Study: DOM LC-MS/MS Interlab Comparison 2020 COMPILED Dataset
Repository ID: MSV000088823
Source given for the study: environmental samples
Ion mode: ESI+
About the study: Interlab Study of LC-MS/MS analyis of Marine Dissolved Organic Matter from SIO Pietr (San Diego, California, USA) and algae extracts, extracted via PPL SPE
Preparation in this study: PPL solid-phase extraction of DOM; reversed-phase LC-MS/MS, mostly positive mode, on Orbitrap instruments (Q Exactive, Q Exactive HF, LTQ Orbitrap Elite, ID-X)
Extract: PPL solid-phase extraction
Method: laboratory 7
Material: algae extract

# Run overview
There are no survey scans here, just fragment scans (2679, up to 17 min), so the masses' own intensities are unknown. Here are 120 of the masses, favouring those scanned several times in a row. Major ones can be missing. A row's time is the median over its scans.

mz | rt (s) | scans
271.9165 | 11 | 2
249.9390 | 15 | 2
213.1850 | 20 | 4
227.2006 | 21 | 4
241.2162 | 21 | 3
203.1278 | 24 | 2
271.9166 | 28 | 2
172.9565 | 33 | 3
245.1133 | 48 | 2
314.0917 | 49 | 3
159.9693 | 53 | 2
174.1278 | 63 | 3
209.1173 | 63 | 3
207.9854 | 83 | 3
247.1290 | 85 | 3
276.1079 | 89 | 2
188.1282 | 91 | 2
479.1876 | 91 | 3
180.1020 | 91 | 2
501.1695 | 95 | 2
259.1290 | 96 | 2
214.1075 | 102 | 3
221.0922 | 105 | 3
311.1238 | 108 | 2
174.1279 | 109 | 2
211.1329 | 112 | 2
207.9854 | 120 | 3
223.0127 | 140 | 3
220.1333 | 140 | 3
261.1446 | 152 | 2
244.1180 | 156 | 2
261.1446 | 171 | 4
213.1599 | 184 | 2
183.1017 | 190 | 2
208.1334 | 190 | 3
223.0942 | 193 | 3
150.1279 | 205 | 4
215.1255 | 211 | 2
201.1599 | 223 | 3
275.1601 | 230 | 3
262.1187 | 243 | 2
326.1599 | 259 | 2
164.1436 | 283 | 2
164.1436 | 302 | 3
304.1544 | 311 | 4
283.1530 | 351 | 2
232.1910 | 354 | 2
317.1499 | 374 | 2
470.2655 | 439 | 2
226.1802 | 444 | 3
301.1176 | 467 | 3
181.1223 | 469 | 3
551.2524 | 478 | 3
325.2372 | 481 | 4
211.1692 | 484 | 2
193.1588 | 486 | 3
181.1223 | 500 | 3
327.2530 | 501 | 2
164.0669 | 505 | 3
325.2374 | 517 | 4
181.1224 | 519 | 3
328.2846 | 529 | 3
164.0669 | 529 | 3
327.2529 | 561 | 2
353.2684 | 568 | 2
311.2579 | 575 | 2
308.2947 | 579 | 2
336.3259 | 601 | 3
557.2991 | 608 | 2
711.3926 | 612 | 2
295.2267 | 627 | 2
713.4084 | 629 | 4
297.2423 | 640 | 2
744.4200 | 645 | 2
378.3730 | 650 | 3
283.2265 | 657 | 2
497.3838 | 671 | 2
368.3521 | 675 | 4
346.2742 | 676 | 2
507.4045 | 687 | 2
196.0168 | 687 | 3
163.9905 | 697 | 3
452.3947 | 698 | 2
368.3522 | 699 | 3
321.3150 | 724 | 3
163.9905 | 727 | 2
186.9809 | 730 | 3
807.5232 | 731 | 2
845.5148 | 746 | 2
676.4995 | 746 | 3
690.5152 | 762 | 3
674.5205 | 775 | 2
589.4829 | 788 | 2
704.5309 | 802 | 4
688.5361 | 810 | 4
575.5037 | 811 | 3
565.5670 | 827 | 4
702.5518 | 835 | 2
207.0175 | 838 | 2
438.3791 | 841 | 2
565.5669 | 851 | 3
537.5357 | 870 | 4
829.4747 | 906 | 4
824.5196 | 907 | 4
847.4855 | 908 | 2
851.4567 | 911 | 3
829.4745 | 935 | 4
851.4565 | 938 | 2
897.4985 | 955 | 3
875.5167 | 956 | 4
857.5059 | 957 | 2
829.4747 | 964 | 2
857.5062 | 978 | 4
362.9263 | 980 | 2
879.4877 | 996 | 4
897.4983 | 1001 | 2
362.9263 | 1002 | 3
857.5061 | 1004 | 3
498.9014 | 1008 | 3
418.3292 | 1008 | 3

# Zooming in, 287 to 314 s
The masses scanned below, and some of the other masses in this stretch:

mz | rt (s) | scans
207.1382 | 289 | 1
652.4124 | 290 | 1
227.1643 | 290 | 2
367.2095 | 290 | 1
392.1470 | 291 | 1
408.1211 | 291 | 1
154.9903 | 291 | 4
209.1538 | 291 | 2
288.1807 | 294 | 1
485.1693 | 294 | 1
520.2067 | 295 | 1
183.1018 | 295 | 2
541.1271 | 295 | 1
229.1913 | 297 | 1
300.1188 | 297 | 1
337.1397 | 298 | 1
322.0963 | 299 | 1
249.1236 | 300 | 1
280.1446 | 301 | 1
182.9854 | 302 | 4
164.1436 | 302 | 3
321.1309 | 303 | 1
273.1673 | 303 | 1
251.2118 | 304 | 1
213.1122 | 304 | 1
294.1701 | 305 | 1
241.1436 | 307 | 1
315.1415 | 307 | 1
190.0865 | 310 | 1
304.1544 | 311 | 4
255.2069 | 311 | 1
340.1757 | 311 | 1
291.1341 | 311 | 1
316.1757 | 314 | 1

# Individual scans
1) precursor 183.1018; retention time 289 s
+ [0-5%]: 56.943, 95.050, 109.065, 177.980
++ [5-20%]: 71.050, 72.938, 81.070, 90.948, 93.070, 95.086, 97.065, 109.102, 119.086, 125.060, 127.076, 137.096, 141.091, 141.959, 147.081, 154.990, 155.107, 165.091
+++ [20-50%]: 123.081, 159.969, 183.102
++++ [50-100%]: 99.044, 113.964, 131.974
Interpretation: Tentative composition C10H15O3+.

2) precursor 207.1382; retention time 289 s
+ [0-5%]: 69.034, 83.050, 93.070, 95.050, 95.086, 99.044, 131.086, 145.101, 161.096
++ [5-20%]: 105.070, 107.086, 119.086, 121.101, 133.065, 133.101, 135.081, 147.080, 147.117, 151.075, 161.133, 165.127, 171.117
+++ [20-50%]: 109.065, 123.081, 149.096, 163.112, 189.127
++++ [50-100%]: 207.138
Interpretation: Ion formula C13H19O2+; adduct and structure open. (p = 1.00).
Peak assignments:
- 69.034: C4H5O+ (loss of C9H14O)
- 83.050: C5H7O+ (loss of C8H12O)
- 93.070: C7H9+ (loss of C6H10O2)
- 95.050: C6H7O+ (loss of C7H12O)
- 95.086: C7H11+ (loss of C6H8O2)
- 99.044: C5H7O2+ (loss of C8H12)
- 105.070: C8H9+ (loss of C5H10O2)
- 107.086: C8H11+ (loss of C5H8O2)
- 109.065: C7H9O+ (loss of C6H10O)
- 119.086: C9H11+ (loss of C4H8O2)
- 121.101: C9H13+ (loss of C4H6O2)
- 123.081: C8H11O+ (loss of C5H8O)
- 131.086: C10H11+ (loss of C3H8O2)
- 133.065: C9H9O+ (loss of C4H10O)
- 133.101: C10H13+ (loss of C3H6O2)
- 135.081: C9H11O+ (loss of C4H8O)
- 145.101: C11H13+ (loss of C2H6O2)
- 147.080: C10H11O+ (loss of C3H8O)
- 147.117: C11H15+ (loss of C2H4O2)
- 149.096: C10H13O+ (loss of C3H6O)
- 151.075: C9H11O2+ (loss of C4H8)
- 161.096: C11H13O+ (loss of C2H6O)
- 161.133: C12H17+ (loss of CH2O2)
- 163.112: C11H15O+ (loss of C2H4O)
- 165.127: C11H17O+ (loss of C2H2O)
- 171.117: C13H15+ (loss of 2 H2O)
- 189.127: C13H17O+ (loss of H2O)
- 207.138: precursor

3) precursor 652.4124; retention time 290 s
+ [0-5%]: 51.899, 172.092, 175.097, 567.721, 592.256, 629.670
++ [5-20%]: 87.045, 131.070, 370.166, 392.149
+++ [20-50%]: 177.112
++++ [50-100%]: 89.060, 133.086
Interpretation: [M+NH4]+ of C28H58O15. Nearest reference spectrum HO-PEG14-OH, OCCOCCOCCOCCOCCOCCOCCOCCOCCOCCOCCOCCOCCOCCO; the fit is partial, so an isomer is as likely.
Peak assignments:
- 87.045: C4H7O2+
- 89.060: C4H9O2+
- 131.070: C6H11O3+
- 133.086: C6H13O3+
- 175.097: C8H15O4+
- 177.112: C8H17O4+

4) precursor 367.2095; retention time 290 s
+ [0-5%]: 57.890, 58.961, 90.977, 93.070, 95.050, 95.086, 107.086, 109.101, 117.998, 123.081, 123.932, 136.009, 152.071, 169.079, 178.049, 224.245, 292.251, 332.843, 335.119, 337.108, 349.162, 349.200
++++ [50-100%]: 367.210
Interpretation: Tentative composition C18H32NaO6+. This spectrum alone may not be enough to confirm it.

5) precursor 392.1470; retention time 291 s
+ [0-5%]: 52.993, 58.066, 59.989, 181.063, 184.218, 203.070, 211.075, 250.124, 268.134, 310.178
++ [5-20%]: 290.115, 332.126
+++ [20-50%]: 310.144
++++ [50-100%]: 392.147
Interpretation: Likely Diacetylmorphine (Heroin), CC(=O)Oc1ccc2c3c1OC1C(OC(C)=O)C=CC4C(C2)N(C)CCC341 (C21H23NO5, [M+Na]+). (p = 0.81).
Possible structures for C21H23NO5 [M+Na]+ (probability):
- 0.81 Diacetylmorphine (Heroin), CC(=O)Oc1ccc2c3c1OC1C(OC(C)=O)C=CC4C(C2)N(C)CCC341
- 0.06 CC(=O)OC12CCC(=O)C3Oc4c(C)ccc5c4C31CCN(C(C)=O)C2C5
- 0.03 COc1ccc2c3c1OC1C(OC(C)=O)=CCC4C(C2)N(C(C)=O)CCC314
- 0.10 none of these
Peak assignments:
- 181.063: C11H10NaO+
- 203.070: C12H11O3+ (loss of C9H12NNaO2)
- 211.075: C14H11O2+ (loss of C7H12NNaO3)
- 250.124: C17H16NO+ (loss of C4H7NaO4)
- 268.134: C17H18NO2+ (loss of C4H5NaO3)
- 290.115: C17H17NNaO2+ (loss of C4H6O3)
- 310.144: C19H20NO3+ (loss of C2H3NaO2)
- 392.147: precursor

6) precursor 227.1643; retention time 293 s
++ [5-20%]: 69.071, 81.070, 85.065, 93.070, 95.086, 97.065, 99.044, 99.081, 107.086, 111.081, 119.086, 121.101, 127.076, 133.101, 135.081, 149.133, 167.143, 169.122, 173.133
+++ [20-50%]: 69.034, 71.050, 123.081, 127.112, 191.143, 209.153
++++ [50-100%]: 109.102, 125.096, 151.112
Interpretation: Likely formula C13H22O3 ([M+H]+, ion C13H23O3+). (p = 0.88).
Possible structures for C13H22O3 [M+H]+ (probability):
- 0.19 6,6-dimethyl-2,5,10-undecanetrione, CC(=O)CCCC(C)(C)C(=O)CCC(C)=O
- 0.81 none of these
Peak assignments:
- 69.034: C4H5O+ (loss of C9H18O2)
- 69.071: C5H9+ (loss of C8H14O3)
- 71.050: C4H7O+ (loss of C9H16O2)
- 81.070: C6H9+ (loss of C7H14O3)
- 85.065: C5H9O+ (loss of C8H14O2)
- 93.070: C7H9+ (loss of C6H14O3)
- 95.086: C7H11+ (loss of C6H12O3)
- 97.065: C6H9O+ (loss of C7H14O2)
- 99.044: C5H7O2+ (loss of C8H16O)
- 99.081: C6H11O+ (loss of C7H12O2)
- 107.086: C8H11+ (loss of C5H12O3)
- 109.102: C8H13+ (loss of C5H10O3)
- 111.081: C7H11O+ (loss of C6H12O2)
- 119.086: C9H11+
- 121.101: C9H13+ (loss of C4H10O3)
- 123.081: C8H11O+ (loss of C5H12O2)
- 125.096: C8H13O+ (loss of C5H10O2)
- 127.076: C7H11O2+ (loss of C6H12O)
- 127.112: C8H15O+ (loss of C5H8O2)
- 133.101: C10H13+
- 149.133: C11H17+ (loss of C2H6O3)
- 151.112: C10H15O+ (loss of C3H8O2)
- 167.143: C11H19O+ (loss of C2H4O2)
- 169.122: C10H17O2+ (loss of C3H6O)
- 173.133: C13H17+ (loss of 3 H2O)
- 191.143: C13H19O+ (loss of 2 H2O)
- 209.153: C13H21O2+ (loss of H2O)

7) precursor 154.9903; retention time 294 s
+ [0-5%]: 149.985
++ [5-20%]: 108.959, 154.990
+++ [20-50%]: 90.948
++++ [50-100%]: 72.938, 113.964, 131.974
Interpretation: Likely inorganic or metal-containing ion. (p = 0.80)

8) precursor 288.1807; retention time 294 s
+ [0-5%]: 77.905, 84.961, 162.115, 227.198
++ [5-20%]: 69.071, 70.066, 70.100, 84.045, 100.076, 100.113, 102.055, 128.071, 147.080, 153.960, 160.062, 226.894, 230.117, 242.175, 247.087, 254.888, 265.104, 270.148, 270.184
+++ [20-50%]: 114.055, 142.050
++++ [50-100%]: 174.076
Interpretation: Ion formula C14H26NO5+; adduct and structure open. (p = 0.97).
Peak assignments:
- 69.071: C5H9+
- 70.066: C4H8N+
- 84.045: C4H6NO+
- 100.076: C5H10NO+ (loss of C9H16O4)
- 100.113: C6H14N+ (loss of C8H12O5)
- 102.055: C4H8NO2+ (loss of C10H18O3)
- 114.055: C5H8NO2+ (loss of C9H18O3)
- 128.071: C6H10NO2+ (loss of C8H16O3)
- 142.050: C6H8NO3+ (loss of C8H18O2)
- 147.080: C10H11O+
- 160.062: C6H10NO4+ (loss of C8H16O)
- 174.076: C7H12NO4+ (loss of C7H14O)
- 242.175: C13H24NO3+ (loss of CH2O2)

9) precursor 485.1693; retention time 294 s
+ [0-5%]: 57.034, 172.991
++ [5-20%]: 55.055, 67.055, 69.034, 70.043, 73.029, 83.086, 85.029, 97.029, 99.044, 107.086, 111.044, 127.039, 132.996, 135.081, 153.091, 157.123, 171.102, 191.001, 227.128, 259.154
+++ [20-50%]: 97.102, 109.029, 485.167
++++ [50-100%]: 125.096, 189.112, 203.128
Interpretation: By mass alone: 171.102 C9H15O3+, 157.123 C9H17O2+, 135.081 C9H11O+, 127.039 C6H7O3+, 125.096 C8H13O+, 111.044 C6H7O2+, 109.029 C6H5O2+, 107.086 C8H11+, 99.044 C5H7O2+, 97.102 C7H13+, 97.029 C5H5O2+, 85.029 C4H5O2+, 83.086 C6H11+, 73.029 C3H5O2+, 69.034 C4H5O+, 67.055 C5H7+.

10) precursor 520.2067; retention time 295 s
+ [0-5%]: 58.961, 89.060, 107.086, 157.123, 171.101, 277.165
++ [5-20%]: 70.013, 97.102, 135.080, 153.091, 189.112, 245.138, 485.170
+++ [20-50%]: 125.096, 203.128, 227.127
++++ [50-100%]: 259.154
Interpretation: Likely formula C19H34O13S ([M+NH4]+, ion C19H38NO13S+). (p = 0.86).
Possible structures for C19H34O13S [M+NH4]+ (probability):
- 0.15 COC(=O)CCCCCCCC(=O)OCC(O)COC1OC(CS(=O)(=O)O)C(O)C(O)C1O (in silico)
- 0.03 COC(=O)CCCCCCCC(=O)OCC(CO)OC1OC(CS(=O)(=O)O)C(O)C(O)C1O (in silico)
- 0.82 none of these
Peak assignments:
- 97.102: C7H13+
- 107.086: C8H11+
- 125.096: C8H13O+
- 135.080: C9H11O+
- 153.091: C9H13O2+
- 189.112: C9H17O4+
- 203.128: C10H19O4+
- 227.127: C12H19O4+
- 245.138: C12H21O5+
- 259.154: C13H23O5+
- 485.170: C19H33O12S+ (loss of H2O + NH3)

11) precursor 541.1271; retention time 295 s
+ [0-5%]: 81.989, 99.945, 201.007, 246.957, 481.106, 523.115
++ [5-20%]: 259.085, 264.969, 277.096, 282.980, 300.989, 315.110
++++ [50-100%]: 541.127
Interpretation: Ranked ion formulas (unconfirmed): C18H29N4O11S2+, score 0.18. Mass differences fit C2H4O2 to 481.106.

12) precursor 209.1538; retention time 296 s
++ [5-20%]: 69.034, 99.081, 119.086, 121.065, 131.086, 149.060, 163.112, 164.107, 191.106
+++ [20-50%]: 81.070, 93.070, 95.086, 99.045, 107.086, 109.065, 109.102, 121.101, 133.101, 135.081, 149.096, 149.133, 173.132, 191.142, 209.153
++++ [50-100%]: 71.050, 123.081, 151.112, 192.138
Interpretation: Ion formula C13H21O2+; adduct and structure open. (p = 1.00).
Peak assignments:
- 69.034: C4H5O+ (loss of C9H16O)
- 71.050: C4H7O+ (loss of C9H14O)
- 81.070: C6H9+ (loss of C7H12O2)
- 93.070: C7H9+ (loss of C6H12O2)
- 95.086: C7H11+ (loss of C6H10O2)
- 99.045: C5H7O2+ (loss of C8H14)
- 99.081: C6H11O+ (loss of C7H10O)
- 107.086: C8H11+ (loss of C5H10O2)
- 109.065: C7H9O+ (loss of C6H12O)
- 109.102: C8H13+ (loss of C5H8O2)
- 119.086: C9H11+ (loss of C4H10O2)
- 121.065: C8H9O+ (loss of C5H12O)
- 121.101: C9H13+ (loss of C4H8O2)
- 123.081: C8H11O+ (loss of C5H10O)
- 131.086: C10H11+
- 133.101: C10H13+ (loss of C3H8O2)
- 135.081: C9H11O+ (loss of C4H10O)
- 149.096: C10H13O+ (loss of C3H8O)
- 149.133: C11H17+ (loss of C2H4O2)
- 151.112: C10H15O+ (loss of C3H6O)
- 163.112: C11H15O+ (loss of C2H6O)
- 173.132: C13H17+ (loss of 2 H2O)
- 209.153: precursor

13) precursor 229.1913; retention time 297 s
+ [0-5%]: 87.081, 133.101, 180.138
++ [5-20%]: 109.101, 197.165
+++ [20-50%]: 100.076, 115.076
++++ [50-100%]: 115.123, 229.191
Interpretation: Likely formula C12H24N2O2 ([M+H]+, ion C12H25N2O2+). (p = 0.84).
Peak assignments:
- 87.081: C5H11O+ (loss of C7H14N2O)
- 100.076: C5H10NO+ (loss of C7H15NO)
- 109.101: C8H13+ (loss of C4H12N2O2)
- 115.076: C6H11O2+ (loss of C6H14N2)
- 115.123: C6H15N2+ (loss of C6H10O2)
- 197.165: C11H21N2O+ (loss of CH4O)
- 229.191: precursor

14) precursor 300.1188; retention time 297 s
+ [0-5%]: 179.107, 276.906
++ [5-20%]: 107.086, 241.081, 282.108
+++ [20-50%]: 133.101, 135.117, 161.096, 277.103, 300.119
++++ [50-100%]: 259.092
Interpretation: By mass alone: 161.096 C11H13O+, 135.117 C10H15+, 133.101 C10H13+, 107.086 C8H11+.

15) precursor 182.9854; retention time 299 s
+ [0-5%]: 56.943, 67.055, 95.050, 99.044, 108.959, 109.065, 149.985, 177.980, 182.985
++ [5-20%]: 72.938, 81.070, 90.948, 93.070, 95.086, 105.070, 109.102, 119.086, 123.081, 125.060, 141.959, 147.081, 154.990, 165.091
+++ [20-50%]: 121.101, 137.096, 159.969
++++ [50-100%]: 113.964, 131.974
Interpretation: Probably not a sample metabolite as such: iron adduct ion, FeC5H7N2O2+. A better scan would help confirm this. (p = 0.92)

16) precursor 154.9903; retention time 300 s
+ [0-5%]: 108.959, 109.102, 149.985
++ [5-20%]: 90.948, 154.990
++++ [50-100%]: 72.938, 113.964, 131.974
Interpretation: Likely inorganic or metal-containing ion. (p = 0.80)

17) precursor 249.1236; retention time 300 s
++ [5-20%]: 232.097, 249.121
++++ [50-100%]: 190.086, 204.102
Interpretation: Likely formula C13H16N2O3 ([M+H]+, ion C13H17N2O3+). (p = 0.93).
Possible structures for C13H16N2O3 [M+H]+ (probability):
- 0.30 2-(5-methoxy-1,3-dimethyl-2-oxoindol-3-yl)acetamide, COc1ccc2c(c1)C(C)(CC(N)=O)C(=O)N2C
- 0.70 none of these
Peak assignments:
- 190.086: C11H12NO2+ (loss of C2H5NO)
- 204.102: C12H14NO2+ (loss of CH3NO)
- 232.097: C13H14NO3+ (loss of NH3)
- 249.121: precursor

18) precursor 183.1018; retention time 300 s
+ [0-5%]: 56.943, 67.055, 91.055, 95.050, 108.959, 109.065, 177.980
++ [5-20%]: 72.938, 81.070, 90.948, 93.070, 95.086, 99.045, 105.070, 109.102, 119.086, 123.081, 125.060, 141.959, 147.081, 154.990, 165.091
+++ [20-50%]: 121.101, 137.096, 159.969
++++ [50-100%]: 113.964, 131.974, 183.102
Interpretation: Ion formula C10H15O3+; adduct and structure open. A better scan would help confirm this. Much of the strong signal is not assigned to this ion.

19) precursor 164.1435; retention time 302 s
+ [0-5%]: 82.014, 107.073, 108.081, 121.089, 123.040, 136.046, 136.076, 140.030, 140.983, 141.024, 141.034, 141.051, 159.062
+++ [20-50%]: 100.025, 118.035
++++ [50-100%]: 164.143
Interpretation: Tentative composition C11H18N+. Possibly formed in the source.

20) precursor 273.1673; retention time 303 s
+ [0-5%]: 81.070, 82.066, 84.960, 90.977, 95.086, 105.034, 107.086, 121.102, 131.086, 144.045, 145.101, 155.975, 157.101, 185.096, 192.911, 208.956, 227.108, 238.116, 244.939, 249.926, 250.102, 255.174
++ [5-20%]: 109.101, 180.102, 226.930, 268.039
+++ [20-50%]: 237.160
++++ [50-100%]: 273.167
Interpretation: Ion formula C12H26NaO5+; adduct and structure open. Another ion of the same compound would help confirm this.

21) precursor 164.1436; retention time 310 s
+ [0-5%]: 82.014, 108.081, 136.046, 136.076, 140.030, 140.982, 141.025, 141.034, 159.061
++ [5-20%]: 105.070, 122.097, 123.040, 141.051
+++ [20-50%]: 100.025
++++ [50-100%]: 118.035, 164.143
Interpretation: Tentative composition C11H18N+. This spectrum alone may not be enough to confirm it.

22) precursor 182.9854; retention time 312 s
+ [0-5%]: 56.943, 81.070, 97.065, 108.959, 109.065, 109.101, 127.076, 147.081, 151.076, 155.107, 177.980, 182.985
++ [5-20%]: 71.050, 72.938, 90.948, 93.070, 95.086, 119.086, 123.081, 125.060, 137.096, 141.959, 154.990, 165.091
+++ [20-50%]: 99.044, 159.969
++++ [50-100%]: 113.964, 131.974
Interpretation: Likely inorganic or metal-containing ion. A better scan would help confirm this. (p = 0.78)

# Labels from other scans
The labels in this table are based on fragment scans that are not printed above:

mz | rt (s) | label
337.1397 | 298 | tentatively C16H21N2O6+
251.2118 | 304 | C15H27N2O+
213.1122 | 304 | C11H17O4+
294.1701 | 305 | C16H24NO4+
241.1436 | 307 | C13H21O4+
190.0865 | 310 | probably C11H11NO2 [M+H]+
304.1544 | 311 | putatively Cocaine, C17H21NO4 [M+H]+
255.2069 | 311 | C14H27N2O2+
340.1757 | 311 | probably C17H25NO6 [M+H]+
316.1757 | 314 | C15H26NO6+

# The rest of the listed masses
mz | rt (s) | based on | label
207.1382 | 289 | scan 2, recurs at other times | C13H19O2+ (perhaps background, or a peak's tail)
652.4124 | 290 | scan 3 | tentatively HO-PEG14-OH or an isomer, C28H58O15 [M+NH4]+, usually a lab contaminant
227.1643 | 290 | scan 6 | probably C13H22O3 [M+H]+
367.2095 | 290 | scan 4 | tentatively C18H32NaO6+
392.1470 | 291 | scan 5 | likely Diacetylmorphine (Heroin), C21H23NO5 [M+Na]+
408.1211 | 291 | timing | probably [M+K]+ of the molecule that gives 392.1470 (likely Diacetylmorphine (Heroin))
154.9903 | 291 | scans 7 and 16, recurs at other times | probably an inorganic or metal-containing ion (perhaps background, or a peak's tail)
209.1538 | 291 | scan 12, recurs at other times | C13H21O2+ (perhaps background, or a peak's tail)
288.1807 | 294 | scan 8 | C14H26NO5+
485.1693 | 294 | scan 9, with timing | probably [M+H-H2O]+ of the molecule that gives 520.2067 (C19H34O13S)
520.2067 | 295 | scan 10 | probably C19H34O13S [M+NH4]+
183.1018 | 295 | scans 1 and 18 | tentatively C10H15O3+
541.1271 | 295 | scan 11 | unassigned
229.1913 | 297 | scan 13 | probably C12H24N2O2 [M+H]+
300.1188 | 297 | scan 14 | unassigned
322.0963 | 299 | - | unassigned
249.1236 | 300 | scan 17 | probably C13H16N2O3 [M+H]+
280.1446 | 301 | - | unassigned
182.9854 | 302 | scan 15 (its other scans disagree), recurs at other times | probably an iron adduct ion (perhaps background, or a peak's tail)
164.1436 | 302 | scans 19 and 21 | tentatively C11H18N+
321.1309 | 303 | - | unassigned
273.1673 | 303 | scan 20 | probably C12H26NaO5+
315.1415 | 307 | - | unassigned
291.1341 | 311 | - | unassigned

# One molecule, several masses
- At 291 s, 2 masses probably come from one molecule, likely Diacetylmorphine (Heroin) (C21H23NO5): 392.1470 [M+Na]+ and 408.1211 [M+K]+.
- At 295 s, 2 masses probably come from one molecule, C19H34O13S: 520.2067 [M+NH4]+ and 485.1693 [M+H-H2O]+.